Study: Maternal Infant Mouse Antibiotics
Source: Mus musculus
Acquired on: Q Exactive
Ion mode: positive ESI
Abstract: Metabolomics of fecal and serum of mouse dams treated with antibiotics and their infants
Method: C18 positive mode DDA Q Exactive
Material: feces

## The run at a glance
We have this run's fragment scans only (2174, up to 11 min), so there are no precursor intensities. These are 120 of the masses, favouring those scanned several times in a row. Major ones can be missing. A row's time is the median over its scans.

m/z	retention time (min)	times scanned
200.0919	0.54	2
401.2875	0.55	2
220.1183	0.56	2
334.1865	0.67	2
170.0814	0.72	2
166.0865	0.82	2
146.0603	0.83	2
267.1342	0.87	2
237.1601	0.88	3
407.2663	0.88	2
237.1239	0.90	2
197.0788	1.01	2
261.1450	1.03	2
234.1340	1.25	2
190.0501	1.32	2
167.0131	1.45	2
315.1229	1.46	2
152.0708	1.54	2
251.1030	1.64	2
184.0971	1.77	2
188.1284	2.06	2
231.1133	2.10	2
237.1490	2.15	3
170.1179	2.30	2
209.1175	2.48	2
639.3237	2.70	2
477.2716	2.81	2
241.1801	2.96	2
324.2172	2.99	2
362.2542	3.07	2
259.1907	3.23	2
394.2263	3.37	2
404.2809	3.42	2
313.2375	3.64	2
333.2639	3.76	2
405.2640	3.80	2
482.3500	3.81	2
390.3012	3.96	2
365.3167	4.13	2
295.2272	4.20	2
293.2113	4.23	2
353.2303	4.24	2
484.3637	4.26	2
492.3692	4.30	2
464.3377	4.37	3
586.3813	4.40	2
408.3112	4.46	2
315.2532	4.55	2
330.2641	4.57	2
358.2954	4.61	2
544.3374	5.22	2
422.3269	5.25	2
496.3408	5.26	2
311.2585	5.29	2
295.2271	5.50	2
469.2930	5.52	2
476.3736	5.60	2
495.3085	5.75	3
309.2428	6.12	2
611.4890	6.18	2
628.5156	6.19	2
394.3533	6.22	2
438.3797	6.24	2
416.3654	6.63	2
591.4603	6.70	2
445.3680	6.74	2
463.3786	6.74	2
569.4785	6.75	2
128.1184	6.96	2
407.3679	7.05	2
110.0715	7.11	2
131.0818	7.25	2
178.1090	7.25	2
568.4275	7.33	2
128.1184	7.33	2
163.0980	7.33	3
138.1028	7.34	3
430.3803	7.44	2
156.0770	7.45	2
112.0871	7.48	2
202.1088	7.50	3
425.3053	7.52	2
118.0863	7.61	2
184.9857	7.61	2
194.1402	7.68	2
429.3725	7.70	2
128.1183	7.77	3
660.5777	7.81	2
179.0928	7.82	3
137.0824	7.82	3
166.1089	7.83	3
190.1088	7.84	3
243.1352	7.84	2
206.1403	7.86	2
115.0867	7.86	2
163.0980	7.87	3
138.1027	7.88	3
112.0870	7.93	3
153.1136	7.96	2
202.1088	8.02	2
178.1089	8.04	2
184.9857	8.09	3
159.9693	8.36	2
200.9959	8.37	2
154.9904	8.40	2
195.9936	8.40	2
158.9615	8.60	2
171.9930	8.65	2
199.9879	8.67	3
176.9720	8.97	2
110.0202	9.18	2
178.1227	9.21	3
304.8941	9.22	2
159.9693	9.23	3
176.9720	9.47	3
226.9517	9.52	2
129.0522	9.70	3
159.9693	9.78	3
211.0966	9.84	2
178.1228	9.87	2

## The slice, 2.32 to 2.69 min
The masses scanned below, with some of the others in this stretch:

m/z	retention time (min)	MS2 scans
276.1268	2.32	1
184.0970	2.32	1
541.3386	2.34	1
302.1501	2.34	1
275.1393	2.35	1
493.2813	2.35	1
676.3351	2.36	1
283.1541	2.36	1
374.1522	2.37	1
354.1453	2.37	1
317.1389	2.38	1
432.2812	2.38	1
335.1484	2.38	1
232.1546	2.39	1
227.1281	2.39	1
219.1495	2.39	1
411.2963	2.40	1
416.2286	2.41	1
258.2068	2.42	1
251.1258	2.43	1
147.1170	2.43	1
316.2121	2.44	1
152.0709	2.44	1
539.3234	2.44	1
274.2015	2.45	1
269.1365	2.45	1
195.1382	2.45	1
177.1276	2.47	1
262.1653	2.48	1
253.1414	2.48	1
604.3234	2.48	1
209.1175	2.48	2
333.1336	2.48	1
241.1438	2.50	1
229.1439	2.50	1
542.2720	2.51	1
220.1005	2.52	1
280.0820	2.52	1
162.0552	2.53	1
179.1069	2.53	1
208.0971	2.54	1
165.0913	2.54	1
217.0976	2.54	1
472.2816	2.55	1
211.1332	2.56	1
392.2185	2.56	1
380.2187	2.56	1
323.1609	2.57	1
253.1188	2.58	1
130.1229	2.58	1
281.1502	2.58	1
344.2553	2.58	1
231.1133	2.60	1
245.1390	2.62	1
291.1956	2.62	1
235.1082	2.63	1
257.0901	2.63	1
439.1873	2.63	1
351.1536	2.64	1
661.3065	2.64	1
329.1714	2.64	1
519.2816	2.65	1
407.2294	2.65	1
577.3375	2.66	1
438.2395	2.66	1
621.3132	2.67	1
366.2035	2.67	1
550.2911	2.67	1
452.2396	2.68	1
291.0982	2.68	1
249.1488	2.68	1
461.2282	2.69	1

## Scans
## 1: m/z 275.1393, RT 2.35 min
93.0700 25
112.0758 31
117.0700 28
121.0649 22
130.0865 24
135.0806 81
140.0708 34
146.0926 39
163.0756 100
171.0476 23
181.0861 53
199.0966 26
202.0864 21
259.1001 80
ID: C15H19N2O3+; most likely C15H18N2O3 as [M+H]+. No structure assigned. A better scan would help confirm this. Confidence 0.89.
Annotated peaks: 202.0864 C12H12NO2+ (C3H7NO lost); 181.0861 C10H13O3+ (C5H6N2 lost); 163.0756 C10H11O2+ (C5H8N2O lost); 140.0708 C7H10NO2+ (C8H9NO lost); 135.0806 C9H11O+ (C6H8N2O2 lost); 130.0865 C6H12NO2+ (C9H7NO lost); 121.0649 C8H9O+ (C7H10N2O2 lost); 117.0700 C9H9+ (C6H10N2O3 lost); 112.0758 C6H10NO+ (C9H9NO2 lost); 93.0700 C7H9+ (C8H10N2O3 lost)

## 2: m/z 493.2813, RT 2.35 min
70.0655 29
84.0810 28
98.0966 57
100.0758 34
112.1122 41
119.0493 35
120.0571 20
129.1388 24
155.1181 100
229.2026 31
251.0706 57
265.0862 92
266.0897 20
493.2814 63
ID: Tentatively O=C1C2c3cc(ccc3OC2c2ccc(O)cc2)C2CC(O)=NCCCN1CCCCNCCCN2 or a related isomer (C28H36N4O4, [M+H]+). Confidence 0.51.
Annotated peaks: 493.2814 precursor; 265.0862 C17H13O3+; 251.0706 C16H11O3+; 229.2026 C11H25N4O+; 155.1181 C8H15N2O+; 129.1388 C7H17N2+; 120.0571 C8H8O+•; 119.0493 C8H7O+; 112.1122 C7H14N+; 100.0758 C5H10NO+; 98.0966 C6H12N+; 84.0810 C5H10N+; 70.0655 C4H8N+
Candidates for C28H36N4O4 [M+H]+, with the chance of each: O=C1C2c3cc(ccc3OC2c2ccc(O)cc2)C2CC(O)=NCCCN1CCCCNCCCN2, p=35%; O=C1CC2NCCCNCCCCN(CCCN1)C(=O)C=Cc1ccc(O)c(c1)Oc1ccc2cc1, p=12%; O=C1CC2NCCCNCCCCN(CCCN1)C(=O)C1c3c(cccc32)OC1c1ccc(O)cc1, p=11%; O=C1CC2NCCCCNCCCN(CCCN1)C(=O)C1c3cc2ccc3OC1c1ccc(O)cc1, p=6%; other, p=36%

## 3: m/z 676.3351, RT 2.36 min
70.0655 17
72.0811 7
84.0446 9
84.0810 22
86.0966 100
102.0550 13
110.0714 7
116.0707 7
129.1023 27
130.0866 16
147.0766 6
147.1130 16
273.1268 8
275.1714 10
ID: Best ion formula, uncertain: C28H50N7O10S+. Confidence 0.69.
Annotated peaks: 275.1714 C11H23N4O4+; 147.1130 C6H15N2O2+; 147.0766 C5H11N2O3+; 130.0866 C6H12NO2+; 129.1023 C6H13N2O+; 116.0707 C5H10NO2+; 110.0714 C5H8N3+; 102.0550 C4H8NO2+; 86.0966 C5H12N+; 84.0810 C5H10N+; 84.0446 C4H6NO+; 72.0811 C4H10N+; 70.0655 C4H8N+
Candidates for C28H49N7O10S [M+H]+, with the chance of each: CSCCC(NC=O)C(=O)NC(CC(C)C)C(=O)NC(CCC(=O)O)C(=O)NCC(=O)NC(C)C(=O)NC(CCCCN)C(=O)O (in silico), p=12%; other, p=88%

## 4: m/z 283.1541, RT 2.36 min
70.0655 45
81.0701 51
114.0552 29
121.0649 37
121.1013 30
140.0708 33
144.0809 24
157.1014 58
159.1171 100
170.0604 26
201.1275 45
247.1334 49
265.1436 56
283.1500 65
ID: Mass differences fit H2O to 265.1436, 2 H2O to 247.1334. Small ions: 159.1171 C12H15+, 144.0809 C10H10N+, 121.0649 C8H9O+, 81.0701 C6H9+, 70.0655 C4H8N+. Commonly read as 70.0655 (proline immonium), though other structures fit. Formula: undetermined. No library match.

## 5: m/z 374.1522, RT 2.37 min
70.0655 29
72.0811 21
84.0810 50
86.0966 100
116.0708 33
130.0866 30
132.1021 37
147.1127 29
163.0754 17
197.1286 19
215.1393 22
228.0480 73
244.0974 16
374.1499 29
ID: Small ions: 147.1127 C6H15N2O2+, 132.1021 C6H14NO2+, 130.0866 C6H12NO2+, 116.0708 C5H10NO2+, 86.0966 C5H12N+, 84.0810 C5H10N+, 72.0811 C4H10N+, 70.0655 C4H8N+. Commonly read as 86.0966 (leucine or isoleucine immonium), 84.0810 (lysine or pipecolate immonium), 70.0655 (proline immonium), though other structures fit. Formula: undetermined. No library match.

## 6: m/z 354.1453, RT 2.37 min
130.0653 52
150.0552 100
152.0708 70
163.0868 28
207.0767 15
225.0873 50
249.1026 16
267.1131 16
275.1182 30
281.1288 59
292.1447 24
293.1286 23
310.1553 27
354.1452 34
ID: C19H20N3O4+; most likely C19H19N3O4 as [M+H]+. No structure assigned. Confidence 0.86.
Annotated peaks: 354.1452 precursor; 310.1553 C18H20N3O2+ (CO2 lost); 293.1286 C18H17N2O2+ (CH3NO2 lost); 292.1447 C18H18N3O+ (CH2O3 lost); 281.1288 C17H17N2O2+ (C2H3NO2 lost); 275.1182 C18H15N2O+ (CH5NO3 lost); 267.1131 C16H15N2O2+ (C3H5NO2 lost); 249.1026 C16H13N2O+ (C3H7NO3 lost); 225.0873 C10H13N2O4+ (C9H7N lost); 207.0767 C10H11N2O3+ (C9H9NO lost); 163.0868 C9H11N2O+ (C10H9NO3 lost); 152.0708 C8H10NO2+; 150.0552 C8H8NO2+; 130.0653 C9H8N+
Candidates for C19H19N3O4 [M+H]+, with the chance of each: Cc1ncc(CO)c(C2NC(C(=O)O)Cc3c2[nH]c2ccccc32)c1O, p=46%; Cc1ncc(CO)c(C=NC(Cc2c[nH]c3ccccc23)C(=O)O)c1O, p=9%; O=C(O)C1=CC(=CC=NC(Cc2c[nH]c3ccccc23)C(=O)O)CCN1, p=3%; other, p=42%

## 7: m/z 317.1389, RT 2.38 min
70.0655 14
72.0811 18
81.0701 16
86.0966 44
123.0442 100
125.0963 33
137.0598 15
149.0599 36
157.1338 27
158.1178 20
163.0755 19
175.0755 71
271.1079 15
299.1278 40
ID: Mass differences fit H2O to 299.1278. Small ions: 158.1178 C8H16NO2+, 157.1338 C8H17N2O+, 137.0598 C8H9O2+, 125.0963 C8H13O+, 123.0442 C7H7O2+, 86.0966 C5H12N+, 81.0701 C6H9+, 72.0811 C4H10N+, 70.0655 C4H8N+. Commonly read as 86.0966 (leucine or isoleucine immonium), though other structures fit. Formula: undetermined. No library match.

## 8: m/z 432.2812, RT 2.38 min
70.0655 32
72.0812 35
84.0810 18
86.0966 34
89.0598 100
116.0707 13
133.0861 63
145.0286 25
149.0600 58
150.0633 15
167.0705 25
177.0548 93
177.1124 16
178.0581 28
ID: Ion formula C18H42NO10+; adduct and structure open. Confidence 0.92. Likely class: Organooxygen compounds.
Annotated peaks: 177.1124 C8H17O4+; 177.0548 C10H9O3+; 167.0705 C9H11O3+; 149.0600 C9H9O2+; 145.0286 C9H5O2+; 89.0598 C4H9O2+

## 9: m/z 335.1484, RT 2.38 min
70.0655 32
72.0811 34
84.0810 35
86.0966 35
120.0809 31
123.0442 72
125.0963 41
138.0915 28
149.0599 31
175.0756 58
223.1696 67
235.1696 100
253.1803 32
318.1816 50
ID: Small ions: 138.0915 C8H12NO+, 125.0963 C8H13O+, 123.0442 C7H7O2+, 120.0809 C8H10N+, 86.0966 C5H12N+, 84.0810 C5H10N+, 72.0811 C4H10N+, 70.0655 C4H8N+. Commonly read as 120.0809 (phenylalanine immonium), 86.0966 (leucine or isoleucine immonium), 84.0810 (lysine or pipecolate immonium), though other structures fit. Formula: undetermined. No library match.

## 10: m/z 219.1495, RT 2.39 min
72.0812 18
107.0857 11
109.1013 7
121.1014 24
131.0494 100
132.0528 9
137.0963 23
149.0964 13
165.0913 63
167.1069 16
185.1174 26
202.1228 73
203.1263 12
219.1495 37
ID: Best ion formula, uncertain: C13H19N2O+. This spectrum alone may not be enough to confirm it. Confidence 0.80.
Annotated peaks: 219.1495 precursor; 202.1228 C13H16NO+ (NH3 lost); 149.0964 C10H13O+ (C3H6N2 lost); 137.0963 C9H13O+ (C4H6N2 lost); 131.0494 C9H7O+ (C4H12N2 lost); 109.1013 C8H13+ (C5H6N2O lost); 107.0857 C8H11+ (C5H8N2O lost); 72.0812 C4H10N+ (C9H9NO lost)
Candidates for C13H18N2O [M+H]+, with the chance of each: Cinnamoyl putrescin, NCCCCNC(=O)C=Cc1ccccc1, p=35%; other, p=65%

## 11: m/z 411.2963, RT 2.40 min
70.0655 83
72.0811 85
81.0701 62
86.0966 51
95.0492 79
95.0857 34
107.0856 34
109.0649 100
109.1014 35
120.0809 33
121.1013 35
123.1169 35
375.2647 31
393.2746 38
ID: Small ions: 123.1169 C9H15+, 120.0809 C8H10N+, 109.1014 C8H13+, 109.0649 C7H9O+, 107.0856 C8H11+, 95.0857 C7H11+, 95.0492 C6H7O+, 86.0966 C5H12N+, 81.0701 C6H9+, 72.0811 C4H10N+, 70.0655 C4H8N+. Commonly read as 120.0809 (phenylalanine immonium), 70.0655 (proline immonium), though other structures fit. Formula: undetermined. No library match.

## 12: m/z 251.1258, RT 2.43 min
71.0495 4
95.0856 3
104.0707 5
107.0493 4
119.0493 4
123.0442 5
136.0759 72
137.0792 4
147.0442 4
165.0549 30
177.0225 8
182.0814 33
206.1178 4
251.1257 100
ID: Best ion formula, uncertain: C12H20NaO4+. A better scan would help confirm this.

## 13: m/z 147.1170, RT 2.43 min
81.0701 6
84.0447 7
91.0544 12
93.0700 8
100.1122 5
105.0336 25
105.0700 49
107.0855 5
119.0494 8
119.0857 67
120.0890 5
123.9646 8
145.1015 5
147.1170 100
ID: Ion formula C11H15+; adduct and structure open. May be an in-source fragment. Confidence 0.99.
Annotated peaks: 147.1170 precursor; 119.0857 C9H11+ (C2H4 lost); 107.0855 C8H11+ (C3H4 lost); 105.0700 C8H9+ (C3H6 lost); 93.0700 C7H9+ (C4H6 lost); 91.0544 C7H7+ (C4H8 lost); 81.0701 C6H9+ (C5H6 lost)

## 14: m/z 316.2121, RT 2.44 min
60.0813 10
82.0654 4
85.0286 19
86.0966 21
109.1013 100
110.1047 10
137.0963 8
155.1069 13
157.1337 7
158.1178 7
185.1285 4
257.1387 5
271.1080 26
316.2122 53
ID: A weak lead: CAR 9:1;O, C16H29NO5, [M+H]+. Confidence 0.59.
Annotated peaks: 316.2122 precursor; 257.1387 C13H21O5+ (C3H9N lost); 158.1178 C8H16NO2+ (C8H14O3 lost); 155.1069 C9H15O2+ (C7H15NO3 lost); 137.0963 C9H13O+ (C7H17NO4 lost); 109.1013 C8H13+; 86.0966 C5H12N+; 85.0286 C4H5O2+; 82.0654 C5H8N+; 60.0813 C3H10N+

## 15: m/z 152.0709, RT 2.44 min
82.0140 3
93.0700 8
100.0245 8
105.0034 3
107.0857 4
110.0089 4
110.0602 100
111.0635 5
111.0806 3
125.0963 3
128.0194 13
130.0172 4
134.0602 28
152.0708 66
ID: C8H10NO2+; most likely C8H9NO2 as [M+H]+. No structure assigned. Confidence 0.97.
Annotated peaks: 152.0708 precursor; 134.0602 C8H8NO+ (H2O lost); 110.0602 C6H8NO+ (C2H2O lost); 93.0700 C7H9+ (CHNO2 lost)
Candidates for C8H9NO2 [M+H]+, with the chance of each: Acetaminophen, CC(=O)Nc1ccc(O)cc1, p=15%; 2-Acetamidophenol, CC(=O)Nc1ccccc1O, p=7%; 1-(2-amino-3-hydroxyphenyl)ethanone, CC(=O)c1cccc(O)c1N, p=6%; 1-(2-Amino-5-hydroxyphenyl)ethanone, CC(=O)c1cc(O)ccc1N, p=4%; 1-(5-amino-2-hydroxyphenyl)ethanone, CC(=O)c1cc(N)ccc1O, p=4%; other, p=64%

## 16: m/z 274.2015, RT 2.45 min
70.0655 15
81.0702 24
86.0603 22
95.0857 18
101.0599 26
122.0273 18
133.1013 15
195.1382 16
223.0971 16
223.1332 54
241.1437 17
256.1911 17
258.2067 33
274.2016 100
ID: Best ion formula, uncertain: C14H28NO4+. Confidence 0.63.
Annotated peaks: 274.2016 precursor; 256.1911 C14H26NO3+ (H2O lost); 195.1382 C12H19O2+; 101.0599 C5H9O2+ (C9H19NO2 lost); 95.0857 C7H11+ (C7H17NO4 lost); 86.0603 C4H8NO+ (C10H20O3 lost); 81.0702 C6H9+ (C8H19NO4 lost); 70.0655 C4H8N+

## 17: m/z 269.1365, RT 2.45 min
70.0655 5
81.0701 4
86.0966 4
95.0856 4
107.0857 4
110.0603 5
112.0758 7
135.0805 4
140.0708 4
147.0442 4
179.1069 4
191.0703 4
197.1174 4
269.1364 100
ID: Small ions: 135.0805 C9H11O+, 112.0758 C6H10NO+, 110.0603 C6H8NO+, 107.0857 C8H11+, 95.0856 C7H11+, 86.0966 C5H12N+, 81.0701 C6H9+, 70.0655 C4H8N+. Commonly read as 86.0966 (leucine or isoleucine immonium), 70.0655 (proline immonium), though other structures fit. Formula: undetermined. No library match.

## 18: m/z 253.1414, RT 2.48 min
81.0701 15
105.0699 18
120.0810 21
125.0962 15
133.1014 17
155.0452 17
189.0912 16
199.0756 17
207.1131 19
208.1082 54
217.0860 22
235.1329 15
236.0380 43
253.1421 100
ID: Small ions: 125.0962 C8H13O+, 120.0810 C8H10N+, 81.0701 C6H9+. Commonly read as 120.0810 (phenylalanine immonium), though other structures fit. Formula: undetermined. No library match.

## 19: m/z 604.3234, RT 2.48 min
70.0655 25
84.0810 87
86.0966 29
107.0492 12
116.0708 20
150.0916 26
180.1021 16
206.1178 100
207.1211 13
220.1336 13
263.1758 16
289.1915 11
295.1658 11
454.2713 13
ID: Small ions: 150.0916 C9H12NO+, 116.0708 C5H10NO2+, 107.0492 C7H7O+, 86.0966 C5H12N+, 84.0810 C5H10N+, 70.0655 C4H8N+. Commonly read as 86.0966 (leucine or isoleucine immonium), 84.0810 (lysine or pipecolate immonium), 70.0655 (proline immonium), though other structures fit. Candidate ion formulas, none certain: C31H46N3O9+ 0.46. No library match.

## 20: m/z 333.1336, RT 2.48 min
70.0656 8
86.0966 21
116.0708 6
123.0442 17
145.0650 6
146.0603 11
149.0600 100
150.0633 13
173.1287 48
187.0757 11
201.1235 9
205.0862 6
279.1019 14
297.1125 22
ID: Mass differences fit 2 H2O to 297.1125, 3 H2O to 279.1019, C6H10O4 to 187.0757. Small ions: 173.1287 C8H17N2O2+, 123.0442 C7H7O2+, 116.0708 C5H10NO2+, 86.0966 C5H12N+, 70.0656 C4H8N+. Commonly read as 86.0966 (leucine or isoleucine immonium), though other structures fit. Formula: undetermined. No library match.

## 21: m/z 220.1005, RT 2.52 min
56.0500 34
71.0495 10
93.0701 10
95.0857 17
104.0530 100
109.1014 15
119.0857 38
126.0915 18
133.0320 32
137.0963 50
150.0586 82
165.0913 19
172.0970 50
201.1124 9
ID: C9H18NO3S+; most likely C9H17NO3S as [M+H]+. No structure assigned. Confidence 0.96. Likely class: Carboxylic acids and derivatives.
Annotated peaks: 172.0970 C8H14NO3+ (CH4S lost); 150.0586 C5H12NO2S+ (C4H6O lost); 137.0963 C9H13O+; 133.0320 C5H9O2S+ (C4H9NO lost); 126.0915 C7H12NO+ (C2H6O2S lost); 119.0857 C9H11+; 109.1014 C8H13+ (CH5NO3S lost); 104.0530 C4H10NS+ (C5H8O3 lost); 95.0857 C7H11+ (C2H7NO3S lost); 93.0701 C7H9+; 71.0495 C4H7O+ (C5H11NO2S lost); 56.0500 C3H6N+ (C6H12O3S lost)
Candidates for C9H17NO3S [M+H]+, with the chance of each: Met-C4:0, CCCC(=O)NC(CCSC)C(=O)O, p=10%; other, p=90%

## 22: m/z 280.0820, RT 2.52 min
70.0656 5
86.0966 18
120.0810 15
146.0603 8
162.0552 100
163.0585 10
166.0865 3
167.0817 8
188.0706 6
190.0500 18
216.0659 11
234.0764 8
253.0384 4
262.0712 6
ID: C13H14NO6+; most likely C13H13NO6 as [M+H]+. No structure assigned. Confidence 0.96.
Annotated peaks: 262.0712 C13H12NO5+ (H2O lost); 234.0764 C12H12NO4+ (CH2O2 lost); 216.0659 C12H10NO3+ (CH2O2 + H2O lost); 190.0500 C10H8NO3+ (C3H6O3 lost); 188.0706 C11H10NO2+ (C2H4O4 lost); 162.0552 C9H8NO2+ (C4H6O4 lost); 146.0603 C9H8NO+ (C4H6O5 lost); 120.0810 C8H10N+ (C5H4O6 lost); 70.0656 C4H8N+

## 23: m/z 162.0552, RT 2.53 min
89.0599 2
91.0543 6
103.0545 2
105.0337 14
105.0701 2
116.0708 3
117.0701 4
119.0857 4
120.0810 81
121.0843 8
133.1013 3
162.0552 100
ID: Ion formula C9H8NO2+; adduct and structure open.

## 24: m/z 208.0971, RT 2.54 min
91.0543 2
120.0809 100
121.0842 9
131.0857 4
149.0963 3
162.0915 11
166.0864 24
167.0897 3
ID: N-acetylphenylalanine, C11H13NO3, [M+H]+, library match (level 2). SMILES CC(=O)NC(Cc1ccccc1)C(=O)O Isomers are not excluded.
Annotated peaks: 166.0864 C9H12NO2+ (C2H2O lost); 162.0915 C10H12NO+ (CH2O2 lost); 120.0809 C8H10N+ phenylalanine immonium

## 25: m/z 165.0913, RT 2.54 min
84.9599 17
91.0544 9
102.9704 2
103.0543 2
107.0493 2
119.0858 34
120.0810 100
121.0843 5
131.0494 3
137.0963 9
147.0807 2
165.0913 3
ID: Mass differences fit CH2O2 to 119.0858. Small ions: 137.0963 C9H13O+, 120.0810 C8H10N+, 119.0858 C9H11+, 91.0544 C7H7+. Commonly read as 120.0810 (phenylalanine immonium), though other structures fit. Formula: undetermined. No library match.

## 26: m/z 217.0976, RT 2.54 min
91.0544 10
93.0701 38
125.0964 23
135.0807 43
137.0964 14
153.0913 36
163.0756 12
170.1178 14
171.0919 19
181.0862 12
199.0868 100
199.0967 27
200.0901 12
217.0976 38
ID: Best ion formula, uncertain: C12H13N2O2+. Confidence 0.87.
Annotated peaks: 217.0976 precursor; 199.0868 C12H11N2O+ (H2O lost); 171.0919 C11H11N2+ (CH2O2 lost); 163.0756 C10H11O2+ (C2H2N2 lost); 135.0807 C9H11O+ (C3H2N2O lost); 93.0701 C7H9+ (C5H4N2O2 lost); 91.0544 C7H7+ (C5H6N2O2 lost)

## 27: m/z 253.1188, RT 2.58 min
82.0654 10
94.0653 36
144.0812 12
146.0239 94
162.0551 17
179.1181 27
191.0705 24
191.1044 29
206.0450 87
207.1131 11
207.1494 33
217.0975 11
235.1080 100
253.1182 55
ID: C12H17N2O4+; most likely C12H16N2O4 as [M+H]+. No structure assigned. Confidence 0.74.
Annotated peaks: 253.1182 precursor; 235.1080 C12H15N2O3+ (H2O lost); 217.0975 C12H13N2O2+ (2 H2O lost); 207.1131 C11H15N2O2+ (CH2O2 lost); 191.0705 C11H11O3+ (CH6N2O lost); 179.1181 C10H15N2O+ (C2H2O3 lost); 162.0551 C9H8NO2+ (C3H9NO2 lost); 144.0812 C10H10N+ (C2H7NO4 lost); 94.0653 C6H8N+ (C6H9NO4 lost); 82.0654 C5H8N+ (C7H9NO4 lost)
Candidates for C12H16N2O4 [M+H]+, with the chance of each: CN1C(=O)NC(=O)C(C)(C2=CC(O)CCC2)C1=O, p=15%; 3-Hydroxyhexobarbital, CN1C(=O)N(O)C(=O)C(C)(C2=CCCCC2)C1=O, p=8%; 3-ethyl-2,5-pyrazinedipropanoic acid, CCc1nc(CCC(=O)O)cnc1CCC(=O)O, p=6%; other, p=71%

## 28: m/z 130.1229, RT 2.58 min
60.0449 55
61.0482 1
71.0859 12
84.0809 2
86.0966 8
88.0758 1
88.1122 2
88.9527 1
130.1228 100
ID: C7H16NO+; most likely C7H15NO as [M+H]+. No structure assigned. Confidence 0.95.
Annotated peaks: 130.1228 precursor; 88.1122 C5H14N+ (C2H2O lost); 86.0966 C5H12N+ (C2H4O lost); 71.0859 C5H11+ (C2H5NO lost); 60.0449 C2H6NO+ (C5H10 lost)
Candidates for C7H15NO [M+H]+, with the chance of each: N-pentylacetamide, CCCCCNC(C)=O, p=7%; N-(3-Methylbutyl)acetamide, CC(=O)NCCC(C)C, p=4%; other, p=89%

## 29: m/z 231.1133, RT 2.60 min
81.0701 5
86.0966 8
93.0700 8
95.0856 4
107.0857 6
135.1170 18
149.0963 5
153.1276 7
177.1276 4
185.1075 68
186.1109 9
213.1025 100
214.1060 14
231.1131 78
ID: C13H15N2O2+; most likely C13H14N2O2 as [M+H]+. No structure assigned. Confidence 0.92.
Annotated peaks: 231.1131 precursor; 213.1025 C13H13N2O+ (H2O lost); 185.1075 C12H13N2+ (CH2O2 lost); 149.0963 C10H13O+ (C3H2N2O lost); 107.0857 C8H11+ (C5H4N2O2 lost); 95.0856 C7H11+ (C6H4N2O2 lost); 93.0700 C7H9+ (C6H6N2O2 lost); 81.0701 C6H9+ (C7H6N2O2 lost)

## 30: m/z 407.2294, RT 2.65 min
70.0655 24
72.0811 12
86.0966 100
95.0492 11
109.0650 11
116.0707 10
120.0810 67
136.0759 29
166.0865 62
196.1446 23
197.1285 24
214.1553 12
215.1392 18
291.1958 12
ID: Tentatively Gln-Leu-Phe, CC(C)CC(NC(=O)C(N)CCC(N)=O)C(=O)NC(Cc1ccccc1)C(=O)O or a related isomer (C20H30N4O5, [M+H]+). Confidence 0.52. Likely class: Polypeptides.
Annotated peaks: 291.1958 C18H27O3+ (C2H4N4O2 lost); 215.1392 C10H19N2O3+ (C10H12N2O2 lost); 214.1553 C10H20N3O2+ (C10H11NO3 lost); 197.1285 C10H17N2O2+; 196.1446 C10H18N3O+; 166.0865 C9H12NO2+; 136.0759 C8H10NO+; 120.0810 C8H10N+; 116.0707 C5H10NO2+; 109.0650 C7H9O+; 95.0492 C6H7O+; 86.0966 C5H12N+; 72.0811 C4H10N+; 70.0655 C4H8N+

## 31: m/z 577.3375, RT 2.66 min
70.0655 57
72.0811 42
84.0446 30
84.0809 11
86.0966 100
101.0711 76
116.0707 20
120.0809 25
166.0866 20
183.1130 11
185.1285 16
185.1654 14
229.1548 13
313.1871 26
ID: C28H45N6O7+; most likely C28H44N6O7 as [M+H]+. No structure assigned. Confidence 0.95. Likely class: Carboxylic acids and derivatives.
Annotated peaks: 313.1871 C14H25N4O4+; 229.1548 C11H21N2O3+; 185.1654 C10H21N2O+; 185.1285 C9H17N2O2+; 183.1130 C9H15N2O2+; 166.0866 C9H12NO2+; 120.0809 C8H10N+; 116.0707 C5H10NO2+; 101.0711 C4H9N2O+; 86.0966 C5H12N+; 84.0809 C5H10N+; 84.0446 C4H6NO+; 72.0811 C4H10N+; 70.0655 C4H8N+
Candidates for C28H44N6O7 [M+H]+, with the chance of each: CCC(C)C(N)C(=O)NC(C)C(=O)NC(CCC(N)=O)C(=O)NC(C(=O)NC(Cc1ccccc1)C(=O)O)C(C)C (in silico), p=20%; other, p=80%

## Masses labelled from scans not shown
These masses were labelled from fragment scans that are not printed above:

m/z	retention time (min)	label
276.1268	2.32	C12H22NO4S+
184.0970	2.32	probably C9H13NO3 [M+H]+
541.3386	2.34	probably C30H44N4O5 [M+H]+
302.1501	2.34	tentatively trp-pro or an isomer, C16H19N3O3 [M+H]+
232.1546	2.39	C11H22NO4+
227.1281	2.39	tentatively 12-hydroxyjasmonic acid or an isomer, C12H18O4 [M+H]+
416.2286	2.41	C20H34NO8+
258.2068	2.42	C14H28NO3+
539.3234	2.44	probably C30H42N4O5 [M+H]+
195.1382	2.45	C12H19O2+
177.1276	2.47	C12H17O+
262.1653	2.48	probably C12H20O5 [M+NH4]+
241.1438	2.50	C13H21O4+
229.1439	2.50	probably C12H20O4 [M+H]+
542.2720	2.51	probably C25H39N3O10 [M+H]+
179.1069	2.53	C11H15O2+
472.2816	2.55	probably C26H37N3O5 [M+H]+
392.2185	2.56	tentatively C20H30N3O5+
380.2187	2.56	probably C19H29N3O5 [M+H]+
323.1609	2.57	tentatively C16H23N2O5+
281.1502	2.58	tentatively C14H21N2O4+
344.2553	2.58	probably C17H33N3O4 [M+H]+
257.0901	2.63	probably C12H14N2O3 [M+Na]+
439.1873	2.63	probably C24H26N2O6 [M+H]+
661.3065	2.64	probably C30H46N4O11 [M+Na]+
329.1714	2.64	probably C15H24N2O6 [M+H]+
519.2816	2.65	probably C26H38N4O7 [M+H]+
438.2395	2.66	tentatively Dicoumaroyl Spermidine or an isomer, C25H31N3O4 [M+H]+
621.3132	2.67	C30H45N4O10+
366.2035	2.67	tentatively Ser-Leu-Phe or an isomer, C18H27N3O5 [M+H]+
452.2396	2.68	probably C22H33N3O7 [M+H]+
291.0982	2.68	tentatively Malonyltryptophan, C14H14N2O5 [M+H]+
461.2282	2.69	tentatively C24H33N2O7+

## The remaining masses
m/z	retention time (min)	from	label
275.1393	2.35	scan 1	probably C15H18N2O3 [M+H]+
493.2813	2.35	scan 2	tentatively O=C1C2c3cc(ccc3OC2c2ccc(O)cc2)C2CC(O)=NCCCN1CCCCNCCCN2 or an isomer, C28H36N4O4 [M+H]+
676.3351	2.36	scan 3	tentatively C28H50N7O10S+
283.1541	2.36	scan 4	unknown
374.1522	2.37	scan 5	unknown
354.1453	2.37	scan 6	probably C19H19N3O4 [M+H]+
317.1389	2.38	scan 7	unknown
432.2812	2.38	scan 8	C18H42NO10+
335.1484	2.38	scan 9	unknown
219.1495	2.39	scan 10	tentatively C13H19N2O+
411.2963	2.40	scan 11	unknown
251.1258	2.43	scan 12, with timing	probably [M+Na]+ of the molecule that gives 229.1439 (C12H20O4)
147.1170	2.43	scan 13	C11H15+
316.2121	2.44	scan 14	tentatively CAR 9:1;O, C16H29NO5 [M+H]+
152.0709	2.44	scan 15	probably C8H9NO2 [M+H]+
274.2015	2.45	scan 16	tentatively C14H28NO4+
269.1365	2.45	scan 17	unknown
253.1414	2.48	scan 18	unknown
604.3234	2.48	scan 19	unknown
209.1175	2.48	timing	probably [M+H-2H2O]+ of the molecule that gives 262.1653 (C12H20O5)
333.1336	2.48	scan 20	unknown
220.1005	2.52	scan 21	probably C9H17NO3S [M+H]+
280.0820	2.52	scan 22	probably C13H13NO6 [M+H]+
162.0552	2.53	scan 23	probably C9H8NO2+
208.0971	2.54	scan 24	putatively N-acetylphenylalanine, C11H13NO3 [M+H]+
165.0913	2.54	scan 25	unknown
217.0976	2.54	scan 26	tentatively C12H13N2O2+
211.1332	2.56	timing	probably [M+H-H2O]+ of the molecule that gives 229.1439 (C12H20O4)
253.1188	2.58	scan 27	probably C12H16N2O4 [M+H]+
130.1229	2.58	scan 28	probably C7H15NO [M+H]+
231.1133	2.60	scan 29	probably C13H14N2O2 [M+H]+
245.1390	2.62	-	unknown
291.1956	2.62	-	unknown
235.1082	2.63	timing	probably [M+H]+ of the molecule that gives 257.0901 (C12H14N2O3)
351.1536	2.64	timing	probably [M+Na]+ of the molecule that gives 329.1714 (C15H24N2O6)
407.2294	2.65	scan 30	tentatively Gln-Leu-Phe or an isomer, C20H30N4O5 [M+H]+
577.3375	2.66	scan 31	probably C28H44N6O7 [M+H]+
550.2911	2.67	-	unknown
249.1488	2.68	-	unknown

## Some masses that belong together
- At 2.48 min, 2 masses probably come from one molecule, C12H20O5: 262.1653 [M+NH4]+ and 209.1175 [M+H-2H2O]+.
- At 2.50 min, 3 masses probably come from one molecule, C12H20O4: 229.1439 [M+H]+, 251.1258 [M+Na]+ and 211.1332 [M+H-H2O]+.
- At 2.63 min, 2 masses probably come from one molecule, C12H14N2O3: 257.0901 [M+Na]+ and 235.1082 [M+H]+.
- At 2.64 min, 2 masses probably come from one molecule, C15H24N2O6: 329.1714 [M+H]+ and 351.1536 [M+Na]+.